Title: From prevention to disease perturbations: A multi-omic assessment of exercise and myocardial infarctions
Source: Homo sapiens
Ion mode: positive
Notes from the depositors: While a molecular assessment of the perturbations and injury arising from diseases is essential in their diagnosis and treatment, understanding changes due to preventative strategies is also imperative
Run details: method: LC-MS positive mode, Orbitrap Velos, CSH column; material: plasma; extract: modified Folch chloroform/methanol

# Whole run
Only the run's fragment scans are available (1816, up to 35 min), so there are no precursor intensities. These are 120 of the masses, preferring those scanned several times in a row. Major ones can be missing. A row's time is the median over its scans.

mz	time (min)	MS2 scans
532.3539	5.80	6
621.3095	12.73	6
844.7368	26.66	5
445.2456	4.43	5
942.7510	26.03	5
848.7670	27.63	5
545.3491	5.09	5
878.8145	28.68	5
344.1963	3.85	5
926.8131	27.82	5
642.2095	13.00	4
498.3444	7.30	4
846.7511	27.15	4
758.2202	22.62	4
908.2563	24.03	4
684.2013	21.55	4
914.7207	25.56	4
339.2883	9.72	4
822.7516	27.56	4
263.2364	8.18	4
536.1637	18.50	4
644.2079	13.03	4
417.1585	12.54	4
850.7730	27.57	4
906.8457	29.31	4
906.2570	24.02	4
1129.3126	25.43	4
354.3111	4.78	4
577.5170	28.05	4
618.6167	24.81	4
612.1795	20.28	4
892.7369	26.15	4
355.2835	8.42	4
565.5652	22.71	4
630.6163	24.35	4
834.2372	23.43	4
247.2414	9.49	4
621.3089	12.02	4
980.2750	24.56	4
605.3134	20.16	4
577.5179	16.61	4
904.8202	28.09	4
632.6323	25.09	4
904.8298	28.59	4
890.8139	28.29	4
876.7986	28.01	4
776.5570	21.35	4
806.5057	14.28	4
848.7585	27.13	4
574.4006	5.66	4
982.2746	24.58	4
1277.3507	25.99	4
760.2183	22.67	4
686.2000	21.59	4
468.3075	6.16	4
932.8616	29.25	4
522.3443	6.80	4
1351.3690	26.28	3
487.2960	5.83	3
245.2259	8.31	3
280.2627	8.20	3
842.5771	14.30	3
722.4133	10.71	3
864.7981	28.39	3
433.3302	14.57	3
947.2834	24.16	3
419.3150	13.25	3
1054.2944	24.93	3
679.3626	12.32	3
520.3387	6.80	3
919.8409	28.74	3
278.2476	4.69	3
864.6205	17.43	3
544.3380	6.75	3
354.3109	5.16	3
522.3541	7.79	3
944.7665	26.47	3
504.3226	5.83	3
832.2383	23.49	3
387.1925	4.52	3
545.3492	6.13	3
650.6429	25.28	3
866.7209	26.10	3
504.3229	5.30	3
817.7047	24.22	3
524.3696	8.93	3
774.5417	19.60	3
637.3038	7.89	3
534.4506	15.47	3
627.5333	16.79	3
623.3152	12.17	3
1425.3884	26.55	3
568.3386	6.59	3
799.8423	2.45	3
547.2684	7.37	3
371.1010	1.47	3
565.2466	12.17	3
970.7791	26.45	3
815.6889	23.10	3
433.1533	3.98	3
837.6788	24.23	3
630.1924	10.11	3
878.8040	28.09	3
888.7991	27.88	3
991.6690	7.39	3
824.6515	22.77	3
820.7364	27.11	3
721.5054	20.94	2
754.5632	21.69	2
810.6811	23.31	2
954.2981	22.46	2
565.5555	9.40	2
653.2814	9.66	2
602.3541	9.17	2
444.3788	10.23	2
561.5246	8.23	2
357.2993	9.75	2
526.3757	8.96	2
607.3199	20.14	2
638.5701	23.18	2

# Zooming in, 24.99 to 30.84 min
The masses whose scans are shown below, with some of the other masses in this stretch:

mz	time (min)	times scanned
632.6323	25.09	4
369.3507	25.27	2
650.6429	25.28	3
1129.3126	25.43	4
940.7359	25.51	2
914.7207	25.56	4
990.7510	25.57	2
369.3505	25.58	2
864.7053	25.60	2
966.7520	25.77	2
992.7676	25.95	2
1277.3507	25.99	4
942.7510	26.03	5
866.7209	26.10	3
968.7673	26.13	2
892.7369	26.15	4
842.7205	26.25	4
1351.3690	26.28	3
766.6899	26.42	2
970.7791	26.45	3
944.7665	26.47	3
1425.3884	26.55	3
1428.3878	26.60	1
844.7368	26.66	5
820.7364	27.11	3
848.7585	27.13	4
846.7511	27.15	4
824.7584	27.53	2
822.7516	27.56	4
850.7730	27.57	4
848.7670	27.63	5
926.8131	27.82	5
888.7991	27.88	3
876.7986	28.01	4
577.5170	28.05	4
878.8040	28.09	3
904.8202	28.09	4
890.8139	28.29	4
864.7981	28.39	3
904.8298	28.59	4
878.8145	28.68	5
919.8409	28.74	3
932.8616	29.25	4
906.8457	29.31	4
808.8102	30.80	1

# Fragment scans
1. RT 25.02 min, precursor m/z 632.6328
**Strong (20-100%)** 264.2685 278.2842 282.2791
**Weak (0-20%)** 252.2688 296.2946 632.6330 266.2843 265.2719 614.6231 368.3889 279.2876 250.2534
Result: ceramide; Cer 42:1;O2; C42H83NO3; [M+H-H2O]+.
Assigned peaks: m/z 252.2688 C17H34N+ | m/z 264.2685 C18H34N+ | m/z 266.2843 C18H36N+ | m/z 278.2842 C19H36N+ | m/z 282.2791 C18H36NO+ | m/z 296.2946 C19H38NO+ | m/z 632.6330 C42H82NO2+ (precursor)

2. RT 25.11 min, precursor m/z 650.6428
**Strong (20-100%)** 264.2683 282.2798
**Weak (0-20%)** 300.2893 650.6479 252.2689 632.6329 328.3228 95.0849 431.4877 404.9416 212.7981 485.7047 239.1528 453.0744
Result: Fragments are those of a ceramide. Mass fits Cer 18:1;O2/24:0, C42H83NO3, as [M+H]+.
Assigned peaks: m/z 252.2689 C17H34N+ | m/z 264.2683 C18H34N+ | m/z 282.2798 C18H36NO+ | m/z 300.2893 C18H38NO2+ | m/z 632.6329 C42H82NO2+ loss of H2O | m/z 650.6479 C42H84NO3+ (precursor)

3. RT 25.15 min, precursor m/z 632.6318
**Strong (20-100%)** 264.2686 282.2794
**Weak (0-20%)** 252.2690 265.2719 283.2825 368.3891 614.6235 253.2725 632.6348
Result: Lipid: Cer 18:1;O2/24:0 (C42H83NO3, [M+H-H2O]+).
Assigned peaks: m/z 252.2690 C17H34N+ | m/z 264.2686 C18H34N+ | m/z 282.2794 C18H36NO+ | m/z 632.6348 C42H82NO2+ (precursor)

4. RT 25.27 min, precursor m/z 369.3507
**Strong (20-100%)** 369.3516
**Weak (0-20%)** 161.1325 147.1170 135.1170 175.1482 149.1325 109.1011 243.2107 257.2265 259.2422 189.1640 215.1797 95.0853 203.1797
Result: Composition C27H45+; not identified further. Estimated probability 1.00. Likely class: Steroids and steroid derivatives.
Assigned peaks: m/z 95.0853 C7H11+ | m/z 109.1011 C8H13+ | m/z 135.1170 C10H15+ | m/z 147.1170 C11H15+ | m/z 149.1325 C11H17+ | m/z 161.1325 C12H17+ | m/z 175.1482 C13H19+ loss of C14H26 | m/z 189.1640 C14H21+ loss of C13H24 | m/z 203.1797 C15H23+ loss of C12H22 | m/z 215.1797 C16H23+ loss of C11H22 | m/z 243.2107 C18H27+ loss of C9H18 | m/z 257.2265 C19H29+ loss of C8H16 | m/z 259.2422 C19H31+ loss of C8H14 | m/z 369.3516 C27H45+ (precursor)

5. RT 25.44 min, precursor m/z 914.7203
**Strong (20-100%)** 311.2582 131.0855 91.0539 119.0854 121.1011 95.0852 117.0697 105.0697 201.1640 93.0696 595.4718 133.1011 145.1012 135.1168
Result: Likely formula C59H92O6 ([M+NH4]+, ion C59H96NO6+). Estimated probability 0.99. Likely class: Glycerolipids.
Assigned peaks: m/z 91.0539 C7H7+ | m/z 93.0696 C7H9+ | m/z 95.0852 C7H11+ | m/z 105.0697 C8H9+ | m/z 117.0697 C9H9+ | m/z 119.0854 C9H11+ | m/z 121.1011 C9H13+ | m/z 131.0855 C10H11+ | m/z 133.1011 C10H13+ | m/z 135.1168 C10H15+ | m/z 145.1012 C11H13+ | m/z 201.1640 C15H21+ | m/z 311.2582 C19H35O3+ | m/z 595.4718 C39H63O4+

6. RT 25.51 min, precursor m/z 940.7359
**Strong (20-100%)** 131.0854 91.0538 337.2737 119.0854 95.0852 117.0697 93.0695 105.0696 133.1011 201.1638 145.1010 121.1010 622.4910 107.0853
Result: Likely formula C61H94O6 ([M+NH4]+, ion C61H98NO6+). Estimated probability 0.99. Likely class: Glycerolipids.
Assigned peaks: m/z 91.0538 C7H7+ | m/z 93.0695 C7H9+ | m/z 95.0852 C7H11+ | m/z 105.0696 C8H9+ | m/z 107.0853 C8H11+ | m/z 117.0697 C9H9+ | m/z 119.0854 C9H11+ | m/z 121.1010 C9H13+ | m/z 131.0854 C10H11+ | m/z 133.1011 C10H13+ | m/z 145.1010 C11H13+ | m/z 201.1638 C15H21+ | m/z 337.2737 C21H37O3+

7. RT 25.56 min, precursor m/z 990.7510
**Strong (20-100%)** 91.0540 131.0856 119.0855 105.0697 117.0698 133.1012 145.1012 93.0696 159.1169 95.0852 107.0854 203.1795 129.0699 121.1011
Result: Likely formula C65H96O6 ([M+NH4]+, ion C65H100NO6+). Estimated probability 0.99. Likely class: Glycerolipids.
Assigned peaks: m/z 91.0540 C7H7+ | m/z 93.0696 C7H9+ | m/z 95.0852 C7H11+ | m/z 105.0697 C8H9+ | m/z 107.0854 C8H11+ | m/z 117.0698 C9H9+ | m/z 119.0855 C9H11+ | m/z 121.1011 C9H13+ | m/z 129.0699 C10H9+ | m/z 131.0856 C10H11+ | m/z 133.1012 C10H13+ | m/z 145.1012 C11H13+ | m/z 159.1169 C12H15+ | m/z 203.1795 C15H23+

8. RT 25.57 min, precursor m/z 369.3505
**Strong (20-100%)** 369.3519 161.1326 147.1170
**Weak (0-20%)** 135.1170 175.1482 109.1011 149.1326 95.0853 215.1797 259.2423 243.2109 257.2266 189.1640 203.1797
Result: Composition C27H45+; not identified further. Estimated probability 1.00. Likely class: Steroids and steroid derivatives.
Assigned peaks: m/z 95.0853 C7H11+ | m/z 109.1011 C8H13+ | m/z 135.1170 C10H15+ | m/z 147.1170 C11H15+ | m/z 149.1326 C11H17+ | m/z 161.1326 C12H17+ | m/z 175.1482 C13H19+ loss of C14H26 | m/z 189.1640 C14H21+ loss of C13H24 | m/z 203.1797 C15H23+ loss of C12H22 | m/z 215.1797 C16H23+ loss of C11H22 | m/z 243.2109 C18H27+ loss of C9H18 | m/z 257.2266 C19H29+ loss of C8H16 | m/z 259.2423 C19H31+ loss of C8H14 | m/z 369.3519 C27H45+ (precursor)

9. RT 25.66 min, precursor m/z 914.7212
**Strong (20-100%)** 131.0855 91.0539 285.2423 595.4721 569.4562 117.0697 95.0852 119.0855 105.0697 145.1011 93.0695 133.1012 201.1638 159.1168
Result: Likely formula C59H92O6 ([M+NH4]+, ion C59H96NO6+). Estimated probability 0.96. Likely class: Glycerolipids.
Assigned peaks: m/z 91.0539 C7H7+ | m/z 93.0695 C7H9+ | m/z 95.0852 C7H11+ | m/z 105.0697 C8H9+ | m/z 117.0697 C9H9+ | m/z 119.0855 C9H11+ | m/z 131.0855 C10H11+ | m/z 133.1012 C10H13+ | m/z 145.1011 C11H13+ | m/z 159.1168 C12H15+ | m/z 201.1638 C15H21+ | m/z 285.2423 C17H33O3+ | m/z 569.4562 C37H61O4+ | m/z 595.4721 C39H63O4+

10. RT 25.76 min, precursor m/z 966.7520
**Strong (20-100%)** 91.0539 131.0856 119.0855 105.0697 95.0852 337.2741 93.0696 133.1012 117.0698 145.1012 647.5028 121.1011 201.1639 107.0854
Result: Likely formula C63H96O6 ([M+NH4]+, ion C63H100NO6+). Estimated probability 1.00. Likely class: Glycerolipids.
Assigned peaks: m/z 91.0539 C7H7+ | m/z 93.0696 C7H9+ | m/z 95.0852 C7H11+ | m/z 105.0697 C8H9+ | m/z 107.0854 C8H11+ | m/z 117.0698 C9H9+ | m/z 119.0855 C9H11+ | m/z 121.1011 C9H13+ | m/z 131.0856 C10H11+ | m/z 133.1012 C10H13+ | m/z 145.1012 C11H13+ | m/z 201.1639 C15H21+ | m/z 337.2741 C21H37O3+ | m/z 647.5028 C43H67O4+

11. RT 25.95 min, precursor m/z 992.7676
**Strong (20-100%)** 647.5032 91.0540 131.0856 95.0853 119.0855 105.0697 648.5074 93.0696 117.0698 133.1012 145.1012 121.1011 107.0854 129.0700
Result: Lipid: TG 62:14 (C65H98O6, [M+NH4]+).
Assigned peaks: m/z 91.0540 C7H7+ | m/z 93.0696 C7H9+ | m/z 95.0853 C7H11+ | m/z 105.0697 C8H9+ | m/z 107.0854 C8H11+ | m/z 117.0698 C9H9+ | m/z 119.0855 C9H11+ | m/z 121.1011 C9H13+ | m/z 129.0700 C10H9+ | m/z 131.0856 C10H11+ | m/z 133.1012 C10H13+ | m/z 145.1012 C11H13+ | m/z 647.5032 C43H67O4+ | m/z 648.5074 C43H68O4+•

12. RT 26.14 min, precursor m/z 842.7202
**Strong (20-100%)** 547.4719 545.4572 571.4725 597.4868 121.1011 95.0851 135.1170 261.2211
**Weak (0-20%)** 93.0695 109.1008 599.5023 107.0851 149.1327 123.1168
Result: Lipid: TG 50:5 (C53H92O6, [M+NH4]+).
Assigned peaks: m/z 93.0695 C7H9+ | m/z 95.0851 C7H11+ | m/z 107.0851 C8H11+ | m/z 109.1008 C8H13+ | m/z 121.1011 C9H13+ | m/z 123.1168 C9H15+ | m/z 135.1170 C10H15+ | m/z 149.1327 C11H17+ | m/z 261.2211 C18H29O+ | m/z 545.4572 C35H61O4+ | m/z 547.4719 C35H63O4+ | m/z 571.4725 C37H63O4+ | m/z 597.4868 C39H65O4+ | m/z 599.5023 C39H67O4+

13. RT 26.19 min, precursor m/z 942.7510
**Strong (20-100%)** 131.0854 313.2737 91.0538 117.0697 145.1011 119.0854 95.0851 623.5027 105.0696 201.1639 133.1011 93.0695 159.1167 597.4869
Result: Likely formula C61H96O6 ([M+NH4]+, ion C61H100NO6+). Estimated probability 0.99. Likely class: Glycerolipids.
Assigned peaks: m/z 91.0538 C7H7+ | m/z 93.0695 C7H9+ | m/z 95.0851 C7H11+ | m/z 105.0696 C8H9+ | m/z 117.0697 C9H9+ | m/z 119.0854 C9H11+ | m/z 131.0854 C10H11+ | m/z 133.1011 C10H13+ | m/z 145.1011 C11H13+ | m/z 159.1167 C12H15+ | m/z 201.1639 C15H21+ | m/z 313.2737 C19H37O3+ | m/z 597.4869 C39H65O4+ | m/z 623.5027 C41H67O4+

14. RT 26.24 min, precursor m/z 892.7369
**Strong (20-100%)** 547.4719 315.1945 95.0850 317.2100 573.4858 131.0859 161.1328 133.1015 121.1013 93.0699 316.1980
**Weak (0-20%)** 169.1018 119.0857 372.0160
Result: Likely formula C57H94O6 ([M+NH4]+, ion C57H98NO6+). Estimated probability 0.98. Likely class: Glycerolipids.
Assigned peaks: m/z 93.0699 C7H9+ | m/z 95.0850 C7H11+ | m/z 119.0857 C9H11+ | m/z 121.1013 C9H13+ | m/z 131.0859 C10H11+ | m/z 133.1015 C10H13+ | m/z 161.1328 C12H17+ | m/z 169.1018 C13H13+ | m/z 315.1945 C20H27O3+ | m/z 317.2100 C20H29O3+ | m/z 547.4719 C35H63O4+ | m/z 573.4858 C37H65O4+

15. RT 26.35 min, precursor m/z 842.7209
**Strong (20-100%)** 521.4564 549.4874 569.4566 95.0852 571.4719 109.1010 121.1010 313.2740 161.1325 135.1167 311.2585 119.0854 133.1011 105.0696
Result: triacylglycerol; TG 50:5; C53H92O6; [M+NH4]+.
Assigned peaks: m/z 95.0852 C7H11+ | m/z 105.0696 C8H9+ | m/z 109.1010 C8H13+ | m/z 119.0854 C9H11+ | m/z 121.1010 C9H13+ | m/z 133.1011 C10H13+ | m/z 135.1167 C10H15+ | m/z 161.1325 C12H17+ | m/z 311.2585 C19H35O3+ | m/z 313.2740 C19H37O3+ | m/z 521.4564 C33H61O4+ | m/z 549.4874 C35H65O4+ | m/z 569.4566 C37H61O4+ | m/z 571.4719 C37H63O4+

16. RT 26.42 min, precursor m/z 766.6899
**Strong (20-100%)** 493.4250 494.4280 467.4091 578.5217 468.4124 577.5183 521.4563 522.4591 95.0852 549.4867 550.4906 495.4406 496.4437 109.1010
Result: [M+NH4]+ of TG 44:1, C47H88O6 (rule-based lipid annotation).
Assigned peaks: m/z 95.0852 C7H11+ | m/z 109.1010 C8H13+ | m/z 467.4091 C29H55O4+ | m/z 493.4250 C31H57O4+ | m/z 495.4406 C31H59O4+ | m/z 521.4563 C33H61O4+ | m/z 549.4867 C35H65O4+ | m/z 577.5183 C37H69O4+ loss of C10H23NO2

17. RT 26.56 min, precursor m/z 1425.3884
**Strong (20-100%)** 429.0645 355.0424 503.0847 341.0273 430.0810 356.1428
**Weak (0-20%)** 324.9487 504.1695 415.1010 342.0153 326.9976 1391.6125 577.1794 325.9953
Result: Likely siloxane background ion. This scan alone may not settle the call. Estimated probability 0.93.

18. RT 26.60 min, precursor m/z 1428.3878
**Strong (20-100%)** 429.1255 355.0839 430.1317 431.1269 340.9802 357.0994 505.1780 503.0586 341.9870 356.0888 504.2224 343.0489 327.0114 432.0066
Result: Likely siloxane background ion. This scan alone may not settle the call. Estimated probability 0.93.

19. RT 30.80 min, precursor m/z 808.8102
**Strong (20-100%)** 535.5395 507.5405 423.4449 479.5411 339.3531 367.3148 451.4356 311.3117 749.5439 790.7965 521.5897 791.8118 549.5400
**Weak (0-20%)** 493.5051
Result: Ion formula probably C52H106NO4+.

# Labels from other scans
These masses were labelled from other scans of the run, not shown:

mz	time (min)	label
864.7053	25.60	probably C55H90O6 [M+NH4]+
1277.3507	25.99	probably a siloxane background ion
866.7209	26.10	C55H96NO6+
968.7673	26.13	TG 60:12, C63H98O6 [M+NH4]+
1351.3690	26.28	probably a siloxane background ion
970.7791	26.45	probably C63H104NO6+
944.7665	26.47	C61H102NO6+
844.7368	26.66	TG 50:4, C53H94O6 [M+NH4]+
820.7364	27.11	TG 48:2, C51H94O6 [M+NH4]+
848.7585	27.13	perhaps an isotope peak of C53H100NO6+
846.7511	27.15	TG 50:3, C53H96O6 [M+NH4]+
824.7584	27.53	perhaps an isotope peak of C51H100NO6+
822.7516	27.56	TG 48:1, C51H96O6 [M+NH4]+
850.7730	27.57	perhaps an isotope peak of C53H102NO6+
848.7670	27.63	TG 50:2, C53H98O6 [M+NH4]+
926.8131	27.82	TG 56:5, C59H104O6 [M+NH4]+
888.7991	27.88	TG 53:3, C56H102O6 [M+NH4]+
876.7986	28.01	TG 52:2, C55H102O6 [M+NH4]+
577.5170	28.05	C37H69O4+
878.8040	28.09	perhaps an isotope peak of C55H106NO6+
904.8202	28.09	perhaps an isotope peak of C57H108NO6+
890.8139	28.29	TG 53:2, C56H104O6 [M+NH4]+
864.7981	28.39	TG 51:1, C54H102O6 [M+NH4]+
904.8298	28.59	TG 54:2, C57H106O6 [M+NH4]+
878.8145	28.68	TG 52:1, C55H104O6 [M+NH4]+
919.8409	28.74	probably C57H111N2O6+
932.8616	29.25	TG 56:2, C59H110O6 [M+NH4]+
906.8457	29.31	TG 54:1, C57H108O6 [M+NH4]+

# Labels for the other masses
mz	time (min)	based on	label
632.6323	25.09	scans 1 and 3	Cer 42:1;O2, C42H83NO3 [M+H-H2O]+
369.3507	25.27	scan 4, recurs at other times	C27H45+ (perhaps background, or a peak's tail)
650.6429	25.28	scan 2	Cer 18:1;O2/24:0, C42H83NO3 [M+H]+
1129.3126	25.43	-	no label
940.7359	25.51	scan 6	probably C61H94O6 [M+NH4]+
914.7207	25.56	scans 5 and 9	probably C59H92O6 [M+NH4]+
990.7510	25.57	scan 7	probably C65H96O6 [M+NH4]+
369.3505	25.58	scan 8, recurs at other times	C27H45+ (perhaps background, or a peak's tail)
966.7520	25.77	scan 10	probably C63H96O6 [M+NH4]+
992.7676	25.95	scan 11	TG 62:14, C65H98O6 [M+NH4]+
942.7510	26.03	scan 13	probably C61H96O6 [M+NH4]+
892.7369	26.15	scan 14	probably C57H94O6 [M+NH4]+
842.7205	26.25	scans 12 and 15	TG 50:5, C53H92O6 [M+NH4]+
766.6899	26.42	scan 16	TG 44:1, C47H88O6 [M+NH4]+
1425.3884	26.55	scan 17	probably a siloxane background ion
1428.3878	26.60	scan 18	probably a siloxane background ion
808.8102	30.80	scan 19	tentatively C52H106NO4+